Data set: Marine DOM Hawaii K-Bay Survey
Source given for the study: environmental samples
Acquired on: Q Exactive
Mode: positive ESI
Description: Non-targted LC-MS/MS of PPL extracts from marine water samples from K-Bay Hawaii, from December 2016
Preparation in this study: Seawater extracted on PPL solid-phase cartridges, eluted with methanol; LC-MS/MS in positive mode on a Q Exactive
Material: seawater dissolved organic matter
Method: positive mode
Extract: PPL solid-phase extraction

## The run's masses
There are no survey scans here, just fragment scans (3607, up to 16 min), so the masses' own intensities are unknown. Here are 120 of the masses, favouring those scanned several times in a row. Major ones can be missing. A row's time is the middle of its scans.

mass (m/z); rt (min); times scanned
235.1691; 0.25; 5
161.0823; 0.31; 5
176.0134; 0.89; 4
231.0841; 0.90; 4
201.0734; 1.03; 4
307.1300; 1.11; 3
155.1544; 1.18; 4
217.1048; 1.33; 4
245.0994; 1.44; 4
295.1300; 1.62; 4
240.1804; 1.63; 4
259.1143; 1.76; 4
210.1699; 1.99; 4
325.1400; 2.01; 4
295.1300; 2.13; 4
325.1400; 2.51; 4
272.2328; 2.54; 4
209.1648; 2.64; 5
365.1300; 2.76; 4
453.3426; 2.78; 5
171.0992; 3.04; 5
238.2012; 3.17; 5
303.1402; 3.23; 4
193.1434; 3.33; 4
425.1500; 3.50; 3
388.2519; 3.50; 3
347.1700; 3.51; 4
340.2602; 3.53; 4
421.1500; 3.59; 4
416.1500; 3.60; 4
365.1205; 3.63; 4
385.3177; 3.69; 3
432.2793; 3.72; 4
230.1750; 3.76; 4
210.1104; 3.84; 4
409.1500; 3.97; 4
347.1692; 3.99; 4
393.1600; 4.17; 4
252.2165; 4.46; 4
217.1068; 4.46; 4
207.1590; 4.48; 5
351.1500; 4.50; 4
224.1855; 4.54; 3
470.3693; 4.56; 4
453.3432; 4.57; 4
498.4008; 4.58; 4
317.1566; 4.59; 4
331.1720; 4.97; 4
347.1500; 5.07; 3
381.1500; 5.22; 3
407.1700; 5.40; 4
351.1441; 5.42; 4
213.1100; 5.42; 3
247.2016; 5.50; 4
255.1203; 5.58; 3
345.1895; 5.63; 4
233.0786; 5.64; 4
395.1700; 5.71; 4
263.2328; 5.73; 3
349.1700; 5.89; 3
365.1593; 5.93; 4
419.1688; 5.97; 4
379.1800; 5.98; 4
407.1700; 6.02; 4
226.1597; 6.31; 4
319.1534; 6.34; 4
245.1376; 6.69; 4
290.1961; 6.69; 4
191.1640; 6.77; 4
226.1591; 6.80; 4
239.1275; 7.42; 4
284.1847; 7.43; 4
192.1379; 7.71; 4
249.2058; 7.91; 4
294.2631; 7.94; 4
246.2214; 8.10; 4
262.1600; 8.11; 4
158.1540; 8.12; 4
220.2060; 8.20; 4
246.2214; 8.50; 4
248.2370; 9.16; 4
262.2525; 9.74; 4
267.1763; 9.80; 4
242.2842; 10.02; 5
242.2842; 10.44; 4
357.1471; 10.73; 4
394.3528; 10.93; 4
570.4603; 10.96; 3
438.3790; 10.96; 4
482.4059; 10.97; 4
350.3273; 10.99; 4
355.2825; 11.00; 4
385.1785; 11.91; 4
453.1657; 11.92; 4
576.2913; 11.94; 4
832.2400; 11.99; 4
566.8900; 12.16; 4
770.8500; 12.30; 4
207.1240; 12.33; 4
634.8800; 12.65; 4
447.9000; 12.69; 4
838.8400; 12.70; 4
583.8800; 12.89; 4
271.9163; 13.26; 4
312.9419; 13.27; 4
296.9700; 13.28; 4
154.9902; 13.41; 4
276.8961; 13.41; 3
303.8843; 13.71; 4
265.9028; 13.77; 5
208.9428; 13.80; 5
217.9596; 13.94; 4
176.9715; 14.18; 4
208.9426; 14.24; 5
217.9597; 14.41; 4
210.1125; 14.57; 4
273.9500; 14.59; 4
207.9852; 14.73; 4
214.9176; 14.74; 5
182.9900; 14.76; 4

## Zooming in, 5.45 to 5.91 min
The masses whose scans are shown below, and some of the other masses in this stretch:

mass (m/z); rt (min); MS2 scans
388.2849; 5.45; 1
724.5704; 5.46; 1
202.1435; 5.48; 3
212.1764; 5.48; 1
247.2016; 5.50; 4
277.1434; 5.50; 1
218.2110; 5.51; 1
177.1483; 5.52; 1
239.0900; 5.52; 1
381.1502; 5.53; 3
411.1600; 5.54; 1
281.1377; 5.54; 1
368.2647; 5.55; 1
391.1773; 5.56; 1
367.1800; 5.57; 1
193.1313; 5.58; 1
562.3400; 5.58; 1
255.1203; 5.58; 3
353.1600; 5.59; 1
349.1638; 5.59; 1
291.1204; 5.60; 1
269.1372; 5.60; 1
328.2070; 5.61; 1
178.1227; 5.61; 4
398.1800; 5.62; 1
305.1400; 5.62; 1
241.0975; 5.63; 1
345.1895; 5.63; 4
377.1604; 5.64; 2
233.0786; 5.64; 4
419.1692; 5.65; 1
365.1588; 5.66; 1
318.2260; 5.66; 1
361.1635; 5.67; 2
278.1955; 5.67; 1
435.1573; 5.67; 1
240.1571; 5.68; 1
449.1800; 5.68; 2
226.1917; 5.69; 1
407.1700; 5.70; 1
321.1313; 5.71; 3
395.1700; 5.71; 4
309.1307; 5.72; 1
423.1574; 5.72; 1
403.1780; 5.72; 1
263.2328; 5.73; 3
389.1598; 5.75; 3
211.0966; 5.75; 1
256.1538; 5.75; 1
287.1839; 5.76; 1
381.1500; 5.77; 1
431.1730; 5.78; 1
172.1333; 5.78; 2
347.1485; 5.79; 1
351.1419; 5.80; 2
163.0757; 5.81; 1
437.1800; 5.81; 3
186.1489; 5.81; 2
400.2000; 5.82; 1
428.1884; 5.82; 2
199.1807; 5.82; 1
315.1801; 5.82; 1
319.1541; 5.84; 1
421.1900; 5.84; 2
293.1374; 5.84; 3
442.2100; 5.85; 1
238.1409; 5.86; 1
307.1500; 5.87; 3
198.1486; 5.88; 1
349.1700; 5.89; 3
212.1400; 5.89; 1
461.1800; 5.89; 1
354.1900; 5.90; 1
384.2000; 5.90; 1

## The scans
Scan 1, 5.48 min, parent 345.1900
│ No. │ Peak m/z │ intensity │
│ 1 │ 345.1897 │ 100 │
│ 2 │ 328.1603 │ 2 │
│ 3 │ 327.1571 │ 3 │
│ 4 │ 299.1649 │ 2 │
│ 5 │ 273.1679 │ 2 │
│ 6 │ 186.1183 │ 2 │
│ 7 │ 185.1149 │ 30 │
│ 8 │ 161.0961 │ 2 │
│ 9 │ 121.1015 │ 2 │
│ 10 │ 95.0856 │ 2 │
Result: By mass alone: 121.1015 C9H13+, 95.0856 C7H11+. Candidate ion formulas, none certain: C18H25N4O3+ 0.47. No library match.

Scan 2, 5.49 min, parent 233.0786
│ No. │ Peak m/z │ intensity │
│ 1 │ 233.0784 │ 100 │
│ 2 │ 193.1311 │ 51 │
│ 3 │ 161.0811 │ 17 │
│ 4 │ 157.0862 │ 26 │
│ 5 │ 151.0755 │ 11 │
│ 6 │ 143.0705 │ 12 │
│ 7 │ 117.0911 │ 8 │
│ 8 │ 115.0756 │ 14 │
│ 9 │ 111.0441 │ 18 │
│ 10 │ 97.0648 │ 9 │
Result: Ion formula probably C11H14NaO4+. This scan alone may not settle the call. (p = 0.82).
Peaks: 97.0648 C6H9O+; 111.0441 C6H7O2+; 115.0756 C6H11O2+; 143.0705 C7H11O3+ loss of C4H3NaO; 151.0755 C9H11O2+ loss of C2H3NaO2; 157.0862 C8H13O3+ loss of C3HNaO; 161.0811 C7H13O4+ loss of C4HNa; 233.0784 C11H14NaO4+ precursor

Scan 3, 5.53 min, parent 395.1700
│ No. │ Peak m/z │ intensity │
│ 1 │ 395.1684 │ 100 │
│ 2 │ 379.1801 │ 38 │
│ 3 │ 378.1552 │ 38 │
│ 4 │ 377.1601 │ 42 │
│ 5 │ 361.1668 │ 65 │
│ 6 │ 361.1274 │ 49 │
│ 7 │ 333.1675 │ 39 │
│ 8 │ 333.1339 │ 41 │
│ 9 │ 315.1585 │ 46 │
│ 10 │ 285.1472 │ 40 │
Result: Likely formula C20H26O8 ([M+H]+, ion C20H27O8+). (p = 0.85).
Peaks: 285.1472 C18H21O3+; 315.1585 C19H23O4+ loss of CH4O4; 333.1339 C18H21O6+ loss of C2H6O2; 333.1675 C19H25O5+ loss of CH2O3; 361.1274 C19H21O7+; 377.1601 C20H25O7+ loss of H2O; 395.1684 C20H27O8+ precursor

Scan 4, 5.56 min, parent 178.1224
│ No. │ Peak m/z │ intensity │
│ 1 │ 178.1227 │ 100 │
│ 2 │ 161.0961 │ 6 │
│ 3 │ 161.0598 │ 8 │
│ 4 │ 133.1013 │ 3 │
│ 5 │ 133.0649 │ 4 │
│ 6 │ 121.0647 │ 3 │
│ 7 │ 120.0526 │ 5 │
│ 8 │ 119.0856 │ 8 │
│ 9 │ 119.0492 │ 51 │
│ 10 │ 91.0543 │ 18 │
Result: Ion formula C11H16NO+; adduct and structure open. (p = 1.00).
Peaks: 91.0543 C7H7+ loss of C4H9NO; 119.0492 C8H7O+ loss of C3H9N; 119.0856 C9H11+ loss of C2H5NO; 121.0647 C8H9O+ loss of C3H7N; 133.0649 C9H9O+ loss of C2H7N; 133.1013 C10H13+ loss of CH3NO; 161.0961 C11H13O+ loss of NH3; 178.1227 C11H16NO+ precursor

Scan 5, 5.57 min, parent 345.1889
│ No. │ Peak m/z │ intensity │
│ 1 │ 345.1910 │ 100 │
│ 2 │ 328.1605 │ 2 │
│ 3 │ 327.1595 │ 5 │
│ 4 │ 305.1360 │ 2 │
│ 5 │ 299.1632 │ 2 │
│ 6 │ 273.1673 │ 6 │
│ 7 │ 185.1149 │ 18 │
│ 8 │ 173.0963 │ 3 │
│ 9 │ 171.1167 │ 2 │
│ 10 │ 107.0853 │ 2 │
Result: By mass alone: 171.1167 C13H15+, 107.0853 C8H11+. No confident formula. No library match.

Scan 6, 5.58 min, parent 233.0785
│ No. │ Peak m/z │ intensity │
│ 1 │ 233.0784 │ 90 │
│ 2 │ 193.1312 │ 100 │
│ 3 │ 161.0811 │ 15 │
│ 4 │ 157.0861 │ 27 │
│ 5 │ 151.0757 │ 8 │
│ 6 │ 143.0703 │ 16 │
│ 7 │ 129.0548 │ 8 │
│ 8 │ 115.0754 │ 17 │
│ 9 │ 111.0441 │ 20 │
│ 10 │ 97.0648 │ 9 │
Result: Ion formula probably C11H14NaO4+. This scan alone may not settle the call.

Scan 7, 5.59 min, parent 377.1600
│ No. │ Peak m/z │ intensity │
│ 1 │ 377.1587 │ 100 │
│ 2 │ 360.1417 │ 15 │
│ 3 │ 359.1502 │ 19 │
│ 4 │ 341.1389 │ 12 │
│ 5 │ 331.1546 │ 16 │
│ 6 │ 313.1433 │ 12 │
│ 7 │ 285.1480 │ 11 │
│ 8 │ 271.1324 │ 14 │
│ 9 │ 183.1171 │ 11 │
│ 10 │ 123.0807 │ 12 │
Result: Likely formula C20H24O7 ([M+H]+, ion C20H25O7+). (p = 0.85).
Peaks: 123.0807 C8H11O+; 183.1171 C14H15+; 271.1324 C17H19O3+; 285.1480 C18H21O3+ loss of C2H4O4; 313.1433 C19H21O4+ loss of CH2O2 + H2O; 331.1546 C19H23O5+ loss of CH2O2; 341.1389 C20H21O5+ loss of 2 H2O; 359.1502 C20H23O6+ loss of H2O; 377.1587 C20H25O7+ precursor
Structure candidates for C20H24O7 [M+H]+, most likely first: 14% Ailanthone, C=C1C(O)C2(O)OCC34C(CC5C(C)=CC(=O)C(O)C5(C)C23)OC(=O)CC14; 6% Shinjudilactone, CC1=CC(=O)C(O)C2(C)C1CC1OC(=O)CC3C(C)C4(O)C(=O)OCC13C42; 80% none of these

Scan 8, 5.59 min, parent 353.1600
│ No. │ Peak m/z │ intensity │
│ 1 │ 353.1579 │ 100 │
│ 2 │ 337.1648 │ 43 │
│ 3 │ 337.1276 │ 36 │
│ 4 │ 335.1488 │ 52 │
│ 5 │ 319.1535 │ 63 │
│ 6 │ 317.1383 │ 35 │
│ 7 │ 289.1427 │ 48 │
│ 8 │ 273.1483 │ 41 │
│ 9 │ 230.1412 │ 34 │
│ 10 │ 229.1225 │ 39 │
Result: Reads as calcium adduct ion (CaC12H29N2O7+). (p = 0.67)

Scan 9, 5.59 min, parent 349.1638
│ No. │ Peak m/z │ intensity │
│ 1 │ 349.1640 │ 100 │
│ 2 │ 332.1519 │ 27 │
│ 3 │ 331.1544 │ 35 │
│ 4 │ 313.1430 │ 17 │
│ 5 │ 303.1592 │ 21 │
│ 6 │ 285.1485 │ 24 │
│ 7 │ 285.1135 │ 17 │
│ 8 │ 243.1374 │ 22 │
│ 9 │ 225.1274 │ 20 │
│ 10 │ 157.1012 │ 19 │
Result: Ion formula C19H25O6+; adduct and structure open. (p = 1.00).
Peaks: 157.1012 C12H13+; 225.1274 C16H17O+; 243.1374 C16H19O2+; 285.1135 C17H17O4+; 285.1485 C18H21O3+ loss of CH2O2 + H2O; 303.1592 C18H23O4+ loss of CH2O2; 313.1430 C19H21O4+ loss of 2 H2O; 331.1544 C19H23O5+ loss of H2O; 349.1640 C19H25O6+ precursor

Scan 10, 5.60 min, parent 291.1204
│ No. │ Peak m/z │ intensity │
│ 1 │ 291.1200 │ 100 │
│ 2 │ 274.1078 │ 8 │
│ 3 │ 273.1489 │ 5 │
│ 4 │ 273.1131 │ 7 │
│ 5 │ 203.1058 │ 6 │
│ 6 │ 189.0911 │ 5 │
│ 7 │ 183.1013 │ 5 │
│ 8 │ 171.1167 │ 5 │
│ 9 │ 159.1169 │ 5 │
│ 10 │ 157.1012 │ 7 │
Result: Ion formula probably C14H20NaO5+. (p = 0.59).
Peaks: 157.1012 C12H13+; 159.1169 C12H15+; 171.1167 C13H15+; 183.1013 C10H15O3+; 189.0911 C12H13O2+; 203.1058 C13H15O2+; 291.1200 C14H20NaO5+ precursor

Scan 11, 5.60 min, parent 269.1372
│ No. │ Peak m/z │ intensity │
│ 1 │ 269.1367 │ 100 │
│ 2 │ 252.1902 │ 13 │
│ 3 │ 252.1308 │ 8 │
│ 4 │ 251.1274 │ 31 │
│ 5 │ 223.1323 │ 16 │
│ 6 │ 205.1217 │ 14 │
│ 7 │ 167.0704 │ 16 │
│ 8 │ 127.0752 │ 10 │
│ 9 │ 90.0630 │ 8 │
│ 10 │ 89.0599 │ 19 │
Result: Ion formula C14H21O5+; adduct and structure open. (p = 1.00).
Peaks: 89.0599 C4H9O2+; 127.0752 C7H11O2+; 167.0704 C9H11O3+; 205.1217 C13H17O2+ loss of CH2O2 + H2O; 223.1323 C13H19O3+ loss of CH2O2; 251.1274 C14H19O4+ loss of H2O; 269.1367 C14H21O5+ precursor

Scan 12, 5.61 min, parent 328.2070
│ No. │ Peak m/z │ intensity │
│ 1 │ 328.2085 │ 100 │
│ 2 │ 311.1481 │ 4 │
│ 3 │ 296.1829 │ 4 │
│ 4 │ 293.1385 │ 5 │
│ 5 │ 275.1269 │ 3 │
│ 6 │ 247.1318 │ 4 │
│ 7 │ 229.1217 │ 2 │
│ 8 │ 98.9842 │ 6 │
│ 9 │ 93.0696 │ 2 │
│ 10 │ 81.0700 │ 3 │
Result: By mass alone: 93.0696 C7H9+, 81.0700 C6H9+. No confident formula. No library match.

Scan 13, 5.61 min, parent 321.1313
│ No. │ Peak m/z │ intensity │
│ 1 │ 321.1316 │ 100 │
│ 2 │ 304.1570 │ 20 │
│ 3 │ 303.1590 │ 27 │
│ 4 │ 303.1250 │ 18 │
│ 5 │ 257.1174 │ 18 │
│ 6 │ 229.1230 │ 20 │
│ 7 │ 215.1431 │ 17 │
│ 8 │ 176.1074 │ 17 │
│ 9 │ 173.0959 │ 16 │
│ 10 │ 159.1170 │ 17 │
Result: Ion formula probably C17H21O6+. (p = 0.64).
Peaks: 159.1170 C12H15+; 173.0959 C12H13O+; 215.1431 C15H19O+; 229.1230 C15H17O2+ loss of C2H4O4; 257.1174 C16H17O3+ loss of CH2O2 + H2O; 321.1316 C17H21O6+ precursor

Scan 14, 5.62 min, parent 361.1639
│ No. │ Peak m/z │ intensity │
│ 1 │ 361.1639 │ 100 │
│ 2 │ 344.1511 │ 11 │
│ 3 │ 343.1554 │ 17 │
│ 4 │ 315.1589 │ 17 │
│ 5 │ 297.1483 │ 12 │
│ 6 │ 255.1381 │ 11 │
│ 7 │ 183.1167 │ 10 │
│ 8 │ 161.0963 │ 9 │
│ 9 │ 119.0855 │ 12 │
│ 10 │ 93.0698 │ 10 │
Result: Likely formula C20H24O6 ([M+H]+, ion C20H25O6+). (p = 0.85).
Peaks: 93.0698 C7H9+; 119.0855 C9H11+; 161.0963 C11H13O+; 183.1167 C14H15+; 255.1381 C17H19O2+; 297.1483 C19H21O3+ loss of CH2O2 + H2O; 315.1589 C19H23O4+ loss of CH2O2; 343.1554 C20H23O5+ loss of H2O; 361.1639 C20H25O6+ precursor

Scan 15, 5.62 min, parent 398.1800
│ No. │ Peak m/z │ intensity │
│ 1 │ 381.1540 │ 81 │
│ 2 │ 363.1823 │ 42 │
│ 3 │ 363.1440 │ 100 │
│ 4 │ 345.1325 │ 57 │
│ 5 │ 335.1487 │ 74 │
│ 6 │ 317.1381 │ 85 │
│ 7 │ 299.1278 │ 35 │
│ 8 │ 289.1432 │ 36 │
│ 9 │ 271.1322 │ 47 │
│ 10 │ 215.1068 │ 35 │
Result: Likely formula C19H24O8 ([M+NH4]+, ion C19H28NO8+). (p = 0.93).
Peaks: 215.1068 C14H15O2+; 271.1322 C17H19O3+; 289.1432 C17H21O4+; 299.1278 C18H19O4+; 317.1381 C18H21O5+; 335.1487 C18H23O6+ loss of CH5NO2; 345.1325 C19H21O6+ loss of 2 H2O + NH3; 363.1440 C19H23O7+ loss of H2O + NH3; 381.1540 C19H25O8+ loss of NH3

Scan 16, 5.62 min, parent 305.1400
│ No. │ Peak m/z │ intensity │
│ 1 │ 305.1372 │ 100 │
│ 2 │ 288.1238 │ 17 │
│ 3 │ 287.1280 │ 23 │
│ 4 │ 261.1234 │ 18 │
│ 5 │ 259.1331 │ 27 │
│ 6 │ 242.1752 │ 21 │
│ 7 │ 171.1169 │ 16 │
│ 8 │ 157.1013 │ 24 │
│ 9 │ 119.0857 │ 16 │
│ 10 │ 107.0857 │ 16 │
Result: Ion formula probably C17H21O5+. This scan alone may not settle the call. (p = 0.71).
Peaks: 107.0857 C8H11+; 119.0857 C9H11+; 157.1013 C12H13+; 171.1169 C13H15+; 259.1331 C16H19O3+ loss of CH2O2; 287.1280 C17H19O4+ loss of H2O; 305.1372 C17H21O5+ precursor

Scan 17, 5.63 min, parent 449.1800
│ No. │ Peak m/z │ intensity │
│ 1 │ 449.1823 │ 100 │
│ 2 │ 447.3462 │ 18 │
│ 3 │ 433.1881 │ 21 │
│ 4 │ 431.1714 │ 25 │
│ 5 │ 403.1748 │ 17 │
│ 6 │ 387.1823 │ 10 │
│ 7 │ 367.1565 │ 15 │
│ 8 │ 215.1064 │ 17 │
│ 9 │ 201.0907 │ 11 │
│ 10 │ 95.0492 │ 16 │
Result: Ion formula C23H29O9+; adduct and structure open. (p = 0.90).
Peaks: 95.0492 C6H7O+; 201.0907 C13H13O2+; 215.1064 C14H15O2+; 367.1565 C22H23O5+; 387.1823 C22H27O6+ loss of CH2O3; 403.1748 C22H27O7+ loss of CH2O2; 431.1714 C23H27O8+ loss of H2O; 449.1823 C23H29O9+ precursor

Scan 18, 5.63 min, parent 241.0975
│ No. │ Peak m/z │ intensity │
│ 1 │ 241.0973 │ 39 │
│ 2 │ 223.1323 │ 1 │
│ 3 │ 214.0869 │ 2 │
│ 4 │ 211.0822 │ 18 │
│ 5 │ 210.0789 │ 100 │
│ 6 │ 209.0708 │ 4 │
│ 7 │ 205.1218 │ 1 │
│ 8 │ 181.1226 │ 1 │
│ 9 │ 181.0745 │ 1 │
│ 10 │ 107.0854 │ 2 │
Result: Likely formula C14H12N2O2 ([M+H]+, ion C14H13N2O2+). (p = 0.82).
Peaks: 210.0789 C13H10N2O+•; 241.0973 C14H13N2O2+ precursor

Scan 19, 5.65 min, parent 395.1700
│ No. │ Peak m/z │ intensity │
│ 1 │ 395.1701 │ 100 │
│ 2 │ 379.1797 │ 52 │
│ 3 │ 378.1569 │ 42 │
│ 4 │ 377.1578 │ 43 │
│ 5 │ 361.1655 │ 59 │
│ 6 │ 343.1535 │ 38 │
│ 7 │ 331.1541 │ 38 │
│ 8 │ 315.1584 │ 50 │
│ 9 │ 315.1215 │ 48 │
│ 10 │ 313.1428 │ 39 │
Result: Likely formula C20H26O8 ([M+H]+, ion C20H27O8+). (p = 0.85).
Peaks: 313.1428 C19H21O4+; 315.1215 C18H19O5+; 315.1584 C19H23O4+ loss of CH4O4; 331.1541 C19H23O5+ loss of CH2O2 + H2O; 377.1578 C20H25O7+ loss of H2O; 395.1701 C20H27O8+ precursor

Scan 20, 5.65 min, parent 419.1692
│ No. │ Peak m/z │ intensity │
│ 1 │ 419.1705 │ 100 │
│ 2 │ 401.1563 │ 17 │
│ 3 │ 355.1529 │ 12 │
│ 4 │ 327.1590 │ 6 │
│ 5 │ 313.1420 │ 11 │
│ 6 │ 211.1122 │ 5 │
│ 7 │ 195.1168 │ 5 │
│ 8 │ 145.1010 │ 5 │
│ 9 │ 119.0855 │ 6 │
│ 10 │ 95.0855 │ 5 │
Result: Ion formula probably C22H27O8+. (p = 0.83).
Peaks: 95.0855 C7H11+; 119.0855 C9H11+; 145.1010 C11H13+; 195.1168 C15H15+; 211.1122 C15H15O+; 313.1420 C19H21O4+; 327.1590 C20H23O4+ loss of C2H4O4; 355.1529 C21H23O5+ loss of CH2O2 + H2O; 419.1705 C22H27O8+ precursor

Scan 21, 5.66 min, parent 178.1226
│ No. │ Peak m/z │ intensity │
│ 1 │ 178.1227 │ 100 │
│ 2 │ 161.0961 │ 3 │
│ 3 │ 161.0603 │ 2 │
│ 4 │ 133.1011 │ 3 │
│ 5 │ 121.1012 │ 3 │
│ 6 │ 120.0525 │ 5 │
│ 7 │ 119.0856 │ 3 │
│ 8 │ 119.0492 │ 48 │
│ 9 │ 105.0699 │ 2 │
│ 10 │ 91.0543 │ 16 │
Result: Ion formula C11H16NO+; adduct and structure open. (p = 1.00).
Peaks: 91.0543 C7H7+ loss of C4H9NO; 105.0699 C8H9+ loss of C3H7NO; 119.0492 C8H7O+ loss of C3H9N; 119.0856 C9H11+ loss of C2H5NO; 121.1012 C9H13+ loss of C2H3NO; 133.1011 C10H13+ loss of CH3NO; 161.0961 C11H13O+ loss of NH3; 178.1227 C11H16NO+ precursor

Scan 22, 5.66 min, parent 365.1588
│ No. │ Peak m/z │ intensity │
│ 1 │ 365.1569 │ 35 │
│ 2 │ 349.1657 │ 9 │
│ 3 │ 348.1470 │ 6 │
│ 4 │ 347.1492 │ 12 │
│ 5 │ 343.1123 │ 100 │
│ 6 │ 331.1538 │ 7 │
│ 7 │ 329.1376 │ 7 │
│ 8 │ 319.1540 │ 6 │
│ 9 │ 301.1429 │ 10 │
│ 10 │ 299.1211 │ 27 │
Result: Likely formula C19H24O7 ([M+H]+, ion C19H25O7+). Some main peaks are unassigned, so the spectrum may be mixed.

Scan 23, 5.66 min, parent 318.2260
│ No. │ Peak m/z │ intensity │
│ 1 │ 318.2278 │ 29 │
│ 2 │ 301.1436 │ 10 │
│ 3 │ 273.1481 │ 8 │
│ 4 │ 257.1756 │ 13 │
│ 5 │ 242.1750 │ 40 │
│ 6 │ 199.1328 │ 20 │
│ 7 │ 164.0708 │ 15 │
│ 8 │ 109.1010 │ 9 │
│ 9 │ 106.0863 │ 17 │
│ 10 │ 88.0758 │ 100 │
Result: By mass alone: 109.1010 C8H13+, 106.0863 C4H12NO2+, 88.0758 C4H10NO+. Candidate ion formulas, none certain: C16H32NO5+ 0.22. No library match.

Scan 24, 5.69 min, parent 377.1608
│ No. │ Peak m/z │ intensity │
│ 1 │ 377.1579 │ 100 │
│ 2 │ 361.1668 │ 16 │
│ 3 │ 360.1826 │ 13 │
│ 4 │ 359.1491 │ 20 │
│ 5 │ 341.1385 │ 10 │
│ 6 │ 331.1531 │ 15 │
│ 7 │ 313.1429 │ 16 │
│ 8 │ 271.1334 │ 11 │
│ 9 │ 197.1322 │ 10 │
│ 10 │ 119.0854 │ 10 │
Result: Likely formula C20H24O7 ([M+H]+, ion C20H25O7+). (p = 0.74).
Peaks: 119.0854 C9H11+; 197.1322 C15H17+; 271.1334 C17H19O3+; 313.1429 C19H21O4+ loss of CH2O2 + H2O; 331.1531 C19H23O5+ loss of CH2O2; 341.1385 C20H21O5+ loss of 2 H2O; 359.1491 C20H23O6+ loss of H2O; 377.1579 C20H25O7+ precursor

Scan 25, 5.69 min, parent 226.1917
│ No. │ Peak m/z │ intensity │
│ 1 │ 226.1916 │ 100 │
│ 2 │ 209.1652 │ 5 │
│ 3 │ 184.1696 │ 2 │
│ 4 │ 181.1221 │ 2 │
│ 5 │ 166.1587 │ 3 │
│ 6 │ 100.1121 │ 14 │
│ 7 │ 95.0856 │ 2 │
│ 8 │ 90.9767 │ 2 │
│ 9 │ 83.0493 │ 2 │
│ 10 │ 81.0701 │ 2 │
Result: Ion formula probably C12H24N3O+. (p = 0.52).
Peaks: 81.0701 C6H9+; 83.0493 C5H7O+; 95.0856 C7H11+; 100.1121 C6H14N+; 166.1587 C11H20N+ loss of CH4N2O; 184.1696 C11H22NO+ loss of CH2N2; 209.1652 C12H21N2O+ loss of NH3; 226.1916 C12H24N3O+ precursor

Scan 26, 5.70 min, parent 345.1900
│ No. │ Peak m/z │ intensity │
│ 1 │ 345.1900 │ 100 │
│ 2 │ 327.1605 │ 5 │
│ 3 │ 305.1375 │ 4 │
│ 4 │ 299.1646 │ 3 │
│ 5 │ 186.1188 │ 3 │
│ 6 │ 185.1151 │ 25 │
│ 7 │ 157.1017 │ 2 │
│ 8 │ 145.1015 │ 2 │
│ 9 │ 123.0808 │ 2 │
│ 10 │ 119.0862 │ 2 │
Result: By mass alone: 157.1017 C12H13+, 145.1015 C11H13+, 119.0862 C9H11+. No confident formula. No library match.

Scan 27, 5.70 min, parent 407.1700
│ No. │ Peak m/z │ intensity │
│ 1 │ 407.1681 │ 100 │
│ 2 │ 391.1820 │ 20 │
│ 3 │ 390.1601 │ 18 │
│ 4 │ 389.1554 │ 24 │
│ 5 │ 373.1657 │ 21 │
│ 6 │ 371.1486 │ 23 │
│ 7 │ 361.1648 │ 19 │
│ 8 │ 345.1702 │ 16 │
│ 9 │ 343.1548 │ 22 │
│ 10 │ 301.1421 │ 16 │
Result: Likely formula C21H26O8 ([M+H]+, ion C21H27O8+). (p = 0.82).
Peaks: 301.1421 C18H21O4+; 343.1548 C20H23O5+ loss of CH2O2 + H2O; 345.1702 C20H25O5+ loss of CH2O3; 361.1648 C20H25O6+ loss of CH2O2; 371.1486 C21H23O6+ loss of 2 H2O; 407.1681 C21H27O8+ precursor

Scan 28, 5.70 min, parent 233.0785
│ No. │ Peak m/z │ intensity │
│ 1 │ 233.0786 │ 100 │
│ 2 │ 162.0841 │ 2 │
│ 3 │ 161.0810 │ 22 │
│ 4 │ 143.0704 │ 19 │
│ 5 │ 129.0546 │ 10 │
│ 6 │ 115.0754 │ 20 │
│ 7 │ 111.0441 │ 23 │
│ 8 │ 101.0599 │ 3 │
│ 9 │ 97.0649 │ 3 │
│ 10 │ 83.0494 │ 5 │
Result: Ion formula probably C11H14NaO4+. (p = 0.54).
Peaks: 83.0494 C5H7O+; 97.0649 C6H9O+; 101.0599 C5H9O2+; 111.0441 C6H7O2+; 115.0754 C6H11O2+; 129.0546 C6H9O3+; 143.0704 C7H11O3+ loss of C4H3NaO; 161.0810 C7H13O4+ loss of C4HNa; 233.0786 C11H14NaO4+ precursor

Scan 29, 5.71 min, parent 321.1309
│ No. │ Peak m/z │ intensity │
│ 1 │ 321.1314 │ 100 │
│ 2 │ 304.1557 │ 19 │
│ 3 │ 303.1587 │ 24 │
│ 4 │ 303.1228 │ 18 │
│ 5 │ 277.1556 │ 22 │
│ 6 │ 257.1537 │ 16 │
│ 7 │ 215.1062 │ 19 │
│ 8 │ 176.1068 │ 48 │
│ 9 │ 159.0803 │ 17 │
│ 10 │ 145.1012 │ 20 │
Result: By mass alone: 145.1012 C11H13+. No confident formula. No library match.

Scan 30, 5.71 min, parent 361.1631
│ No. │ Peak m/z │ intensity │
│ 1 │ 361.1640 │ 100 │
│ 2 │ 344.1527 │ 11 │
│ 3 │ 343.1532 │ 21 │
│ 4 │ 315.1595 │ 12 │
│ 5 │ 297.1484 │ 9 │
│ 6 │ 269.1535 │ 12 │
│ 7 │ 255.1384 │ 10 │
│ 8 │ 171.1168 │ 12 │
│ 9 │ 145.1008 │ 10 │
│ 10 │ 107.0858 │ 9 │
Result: Ion formula C20H25O6+; adduct and structure open. (p = 1.00).
Peaks: 107.0858 C8H11+; 145.1008 C11H13+; 171.1168 C13H15+; 255.1384 C17H19O2+; 269.1535 C18H21O2+ loss of C2H4O4; 297.1484 C19H21O3+ loss of CH2O2 + H2O; 315.1595 C19H23O4+ loss of CH2O2; 343.1532 C20H23O5+ loss of H2O; 361.1640 C20H25O6+ precursor

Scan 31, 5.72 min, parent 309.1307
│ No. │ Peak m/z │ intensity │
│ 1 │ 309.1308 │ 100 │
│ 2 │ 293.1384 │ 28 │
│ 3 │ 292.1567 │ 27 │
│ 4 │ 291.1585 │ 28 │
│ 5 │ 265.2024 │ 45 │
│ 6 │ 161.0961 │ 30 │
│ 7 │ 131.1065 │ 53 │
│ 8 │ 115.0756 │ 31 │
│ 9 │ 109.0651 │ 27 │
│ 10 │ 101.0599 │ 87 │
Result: Ion formula probably C14H22NaO6+. (p = 0.69).
Peaks: 101.0599 C5H9O2+; 109.0651 C7H9O+; 115.0756 C6H11O2+; 131.1065 C7H15O2+; 161.0961 C11H13O+; 309.1308 C14H22NaO6+ precursor

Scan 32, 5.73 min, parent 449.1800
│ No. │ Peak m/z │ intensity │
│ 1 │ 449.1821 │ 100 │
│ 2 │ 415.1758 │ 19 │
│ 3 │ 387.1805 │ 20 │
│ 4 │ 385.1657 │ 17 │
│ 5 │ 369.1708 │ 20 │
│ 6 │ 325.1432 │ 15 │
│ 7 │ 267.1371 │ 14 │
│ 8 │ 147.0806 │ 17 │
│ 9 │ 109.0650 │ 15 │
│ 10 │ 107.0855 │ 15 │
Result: Likely formula C23H28O9 ([M+H]+, ion C23H29O9+). (p = 0.83).
Peaks: 107.0855 C8H11+; 109.0650 C7H9O+; 147.0806 C10H11O+; 267.1371 C18H19O2+; 325.1432 C20H21O4+; 369.1708 C22H25O5+ loss of CH4O4; 385.1657 C22H25O6+ loss of CH2O2 + H2O; 387.1805 C22H27O6+ loss of CH2O3; 449.1821 C23H29O9+ precursor

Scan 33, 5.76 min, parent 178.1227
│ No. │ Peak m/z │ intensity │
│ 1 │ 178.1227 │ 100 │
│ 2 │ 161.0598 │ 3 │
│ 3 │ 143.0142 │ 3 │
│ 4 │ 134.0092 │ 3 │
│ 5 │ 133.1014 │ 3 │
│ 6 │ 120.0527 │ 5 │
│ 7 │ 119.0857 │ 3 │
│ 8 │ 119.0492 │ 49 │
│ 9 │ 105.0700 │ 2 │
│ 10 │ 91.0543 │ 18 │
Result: Ion formula C11H16NO+; adduct and structure open. (p = 1.00).
Peaks: 91.0543 C7H7+ loss of C4H9NO; 105.0700 C8H9+ loss of C3H7NO; 119.0492 C8H7O+ loss of C3H9N; 119.0857 C9H11+ loss of C2H5NO; 133.1014 C10H13+ loss of CH3NO; 178.1227 C11H16NO+ precursor

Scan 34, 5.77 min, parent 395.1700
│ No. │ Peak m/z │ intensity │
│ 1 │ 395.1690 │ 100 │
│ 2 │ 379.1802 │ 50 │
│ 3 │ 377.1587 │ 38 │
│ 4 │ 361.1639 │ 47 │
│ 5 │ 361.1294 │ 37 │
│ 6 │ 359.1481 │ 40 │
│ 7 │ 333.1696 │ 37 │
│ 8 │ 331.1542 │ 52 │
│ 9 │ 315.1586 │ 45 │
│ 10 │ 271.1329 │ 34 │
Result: Likely formula C20H26O8 ([M+H]+, ion C20H27O8+). (p = 0.86).
Peaks: 271.1329 C17H19O3+; 315.1586 C19H23O4+ loss of CH4O4; 331.1542 C19H23O5+ loss of CH2O2 + H2O; 333.1696 C19H25O5+ loss of CH2O3; 359.1481 C20H23O6+ loss of 2 H2O; 361.1294 C19H21O7+; 377.1587 C20H25O7+ loss of H2O; 395.1690 C20H27O8+ precursor

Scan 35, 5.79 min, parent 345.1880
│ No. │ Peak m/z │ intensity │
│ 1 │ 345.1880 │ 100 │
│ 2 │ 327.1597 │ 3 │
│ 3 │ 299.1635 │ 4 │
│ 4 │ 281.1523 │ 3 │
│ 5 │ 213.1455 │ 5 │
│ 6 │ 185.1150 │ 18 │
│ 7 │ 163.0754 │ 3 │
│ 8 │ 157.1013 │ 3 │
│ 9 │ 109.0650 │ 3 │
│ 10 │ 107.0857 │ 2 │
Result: Ion formula probably C15H30NaO7+. Another ion of the same compound would help confirm this. (p = 0.73).
Peaks: 107.0857 C8H11+; 109.0650 C7H9O+; 157.1013 C12H13+; 163.0754 C10H11O2+; 185.1150 C8H18NaO3+; 213.1455 C10H22NaO3+; 345.1880 C15H30NaO7+ precursor

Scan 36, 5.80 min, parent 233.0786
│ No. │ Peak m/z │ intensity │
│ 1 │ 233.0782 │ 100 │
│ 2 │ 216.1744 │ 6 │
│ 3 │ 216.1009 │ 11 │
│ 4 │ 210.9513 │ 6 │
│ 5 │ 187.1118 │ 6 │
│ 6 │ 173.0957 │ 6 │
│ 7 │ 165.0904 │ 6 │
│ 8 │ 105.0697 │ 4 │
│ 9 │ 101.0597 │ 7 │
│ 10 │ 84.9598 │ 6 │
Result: Ion formula probably C11H14NaO4+. This scan alone may not settle the call.

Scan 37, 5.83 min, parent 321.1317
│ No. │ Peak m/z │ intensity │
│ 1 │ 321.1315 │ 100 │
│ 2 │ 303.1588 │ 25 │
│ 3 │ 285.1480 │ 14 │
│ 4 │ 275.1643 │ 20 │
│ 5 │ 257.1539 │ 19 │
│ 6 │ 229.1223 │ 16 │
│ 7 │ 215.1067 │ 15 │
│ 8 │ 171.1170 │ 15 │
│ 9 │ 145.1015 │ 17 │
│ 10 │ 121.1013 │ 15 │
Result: Ion formula probably C17H21O6+. (p = 0.79).
Peaks: 121.1013 C9H13+; 145.1015 C11H13+; 171.1170 C13H15+; 215.1067 C14H15O2+; 229.1223 C15H17O2+ loss of C2H4O4; 321.1315 C17H21O6+ precursor

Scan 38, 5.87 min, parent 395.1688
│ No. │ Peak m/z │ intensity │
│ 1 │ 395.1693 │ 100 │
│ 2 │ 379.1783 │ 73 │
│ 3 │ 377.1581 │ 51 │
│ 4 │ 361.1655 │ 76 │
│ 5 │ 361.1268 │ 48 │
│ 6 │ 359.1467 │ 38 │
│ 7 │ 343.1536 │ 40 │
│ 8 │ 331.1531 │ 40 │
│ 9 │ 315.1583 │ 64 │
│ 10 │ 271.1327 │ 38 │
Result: Likely formula C20H26O8 ([M+H]+, ion C20H27O8+). (p = 0.85).
Peaks: 271.1327 C17H19O3+; 315.1583 C19H23O4+ loss of CH4O4; 331.1531 C19H23O5+ loss of CH2O2 + H2O; 359.1467 C20H23O6+ loss of 2 H2O; 361.1268 C19H21O7+; 377.1581 C20H25O7+ loss of H2O; 395.1693 C20H27O8+ precursor

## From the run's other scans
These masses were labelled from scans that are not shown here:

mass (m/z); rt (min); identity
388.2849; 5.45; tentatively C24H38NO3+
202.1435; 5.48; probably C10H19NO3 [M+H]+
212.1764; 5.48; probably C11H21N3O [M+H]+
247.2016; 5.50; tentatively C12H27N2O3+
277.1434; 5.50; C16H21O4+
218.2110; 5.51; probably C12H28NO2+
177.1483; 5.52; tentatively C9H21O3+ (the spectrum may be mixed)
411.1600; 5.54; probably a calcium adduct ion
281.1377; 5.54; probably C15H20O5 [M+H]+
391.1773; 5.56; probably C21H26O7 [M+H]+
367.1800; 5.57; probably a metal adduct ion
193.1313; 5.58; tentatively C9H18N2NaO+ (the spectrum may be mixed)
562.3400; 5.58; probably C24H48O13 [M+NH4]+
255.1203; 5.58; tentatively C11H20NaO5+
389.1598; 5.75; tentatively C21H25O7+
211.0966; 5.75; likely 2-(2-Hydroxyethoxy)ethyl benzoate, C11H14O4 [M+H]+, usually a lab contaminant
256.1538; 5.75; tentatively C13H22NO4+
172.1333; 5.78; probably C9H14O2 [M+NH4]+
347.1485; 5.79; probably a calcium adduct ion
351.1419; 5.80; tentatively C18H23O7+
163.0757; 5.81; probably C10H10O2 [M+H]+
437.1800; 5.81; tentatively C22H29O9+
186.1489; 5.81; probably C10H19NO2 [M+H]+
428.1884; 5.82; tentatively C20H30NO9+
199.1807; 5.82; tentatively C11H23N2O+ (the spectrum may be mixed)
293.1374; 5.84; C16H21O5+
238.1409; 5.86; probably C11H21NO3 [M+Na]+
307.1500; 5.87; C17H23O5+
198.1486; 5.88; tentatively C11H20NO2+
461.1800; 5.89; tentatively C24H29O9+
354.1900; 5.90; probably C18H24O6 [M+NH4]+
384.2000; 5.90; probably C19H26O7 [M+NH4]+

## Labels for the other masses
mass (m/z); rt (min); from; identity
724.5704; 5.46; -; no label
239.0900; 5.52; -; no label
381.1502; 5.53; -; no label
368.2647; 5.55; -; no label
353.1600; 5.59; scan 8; probably a calcium adduct ion
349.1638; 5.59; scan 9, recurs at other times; C19H25O6+ (perhaps background, or a peak's tail)
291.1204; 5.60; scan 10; tentatively C14H20NaO5+
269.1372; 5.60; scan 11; C14H21O5+
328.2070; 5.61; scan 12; no label
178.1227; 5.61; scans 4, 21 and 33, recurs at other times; C11H16NO+ (perhaps background, or a peak's tail)
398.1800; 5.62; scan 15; probably C19H24O8 [M+NH4]+
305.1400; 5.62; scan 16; tentatively C17H21O5+
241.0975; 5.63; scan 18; probably C14H12N2O2 [M+H]+
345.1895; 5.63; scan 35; tentatively C15H30NaO7+
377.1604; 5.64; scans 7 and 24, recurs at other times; probably C20H24O7 [M+H]+ (perhaps background, or a peak's tail)
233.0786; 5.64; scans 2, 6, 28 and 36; tentatively C11H14NaO4+
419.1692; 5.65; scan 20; tentatively C22H27O8+
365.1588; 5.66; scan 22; probably C19H24O7 [M+H]+ (the spectrum may be mixed)
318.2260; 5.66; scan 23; no label
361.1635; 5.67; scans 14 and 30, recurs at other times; probably C20H24O6 [M+H]+ (perhaps background, or a peak's tail)
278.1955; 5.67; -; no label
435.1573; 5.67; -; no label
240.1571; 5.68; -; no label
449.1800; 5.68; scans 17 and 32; probably C23H28O9 [M+H]+
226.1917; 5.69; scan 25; tentatively C12H24N3O+
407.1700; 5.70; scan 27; probably C21H26O8 [M+H]+
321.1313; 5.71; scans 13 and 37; tentatively C17H21O6+
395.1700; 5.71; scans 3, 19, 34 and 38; probably C20H26O8 [M+H]+
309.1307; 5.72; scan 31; tentatively C14H22NaO6+
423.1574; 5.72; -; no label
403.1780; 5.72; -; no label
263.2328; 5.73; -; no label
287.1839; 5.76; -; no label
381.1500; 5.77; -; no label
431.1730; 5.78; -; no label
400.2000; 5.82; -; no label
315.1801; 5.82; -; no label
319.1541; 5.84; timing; probably [M+H-H2O]+ of the molecule that gives 354.1900 (C18H24O6)
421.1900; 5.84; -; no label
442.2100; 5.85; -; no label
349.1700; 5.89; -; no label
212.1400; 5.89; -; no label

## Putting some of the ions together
- At 5.90 min, 2 masses probably come from one molecule, C18H24O6: 354.1900 [M+NH4]+ and 319.1541 [M+H-H2O]+.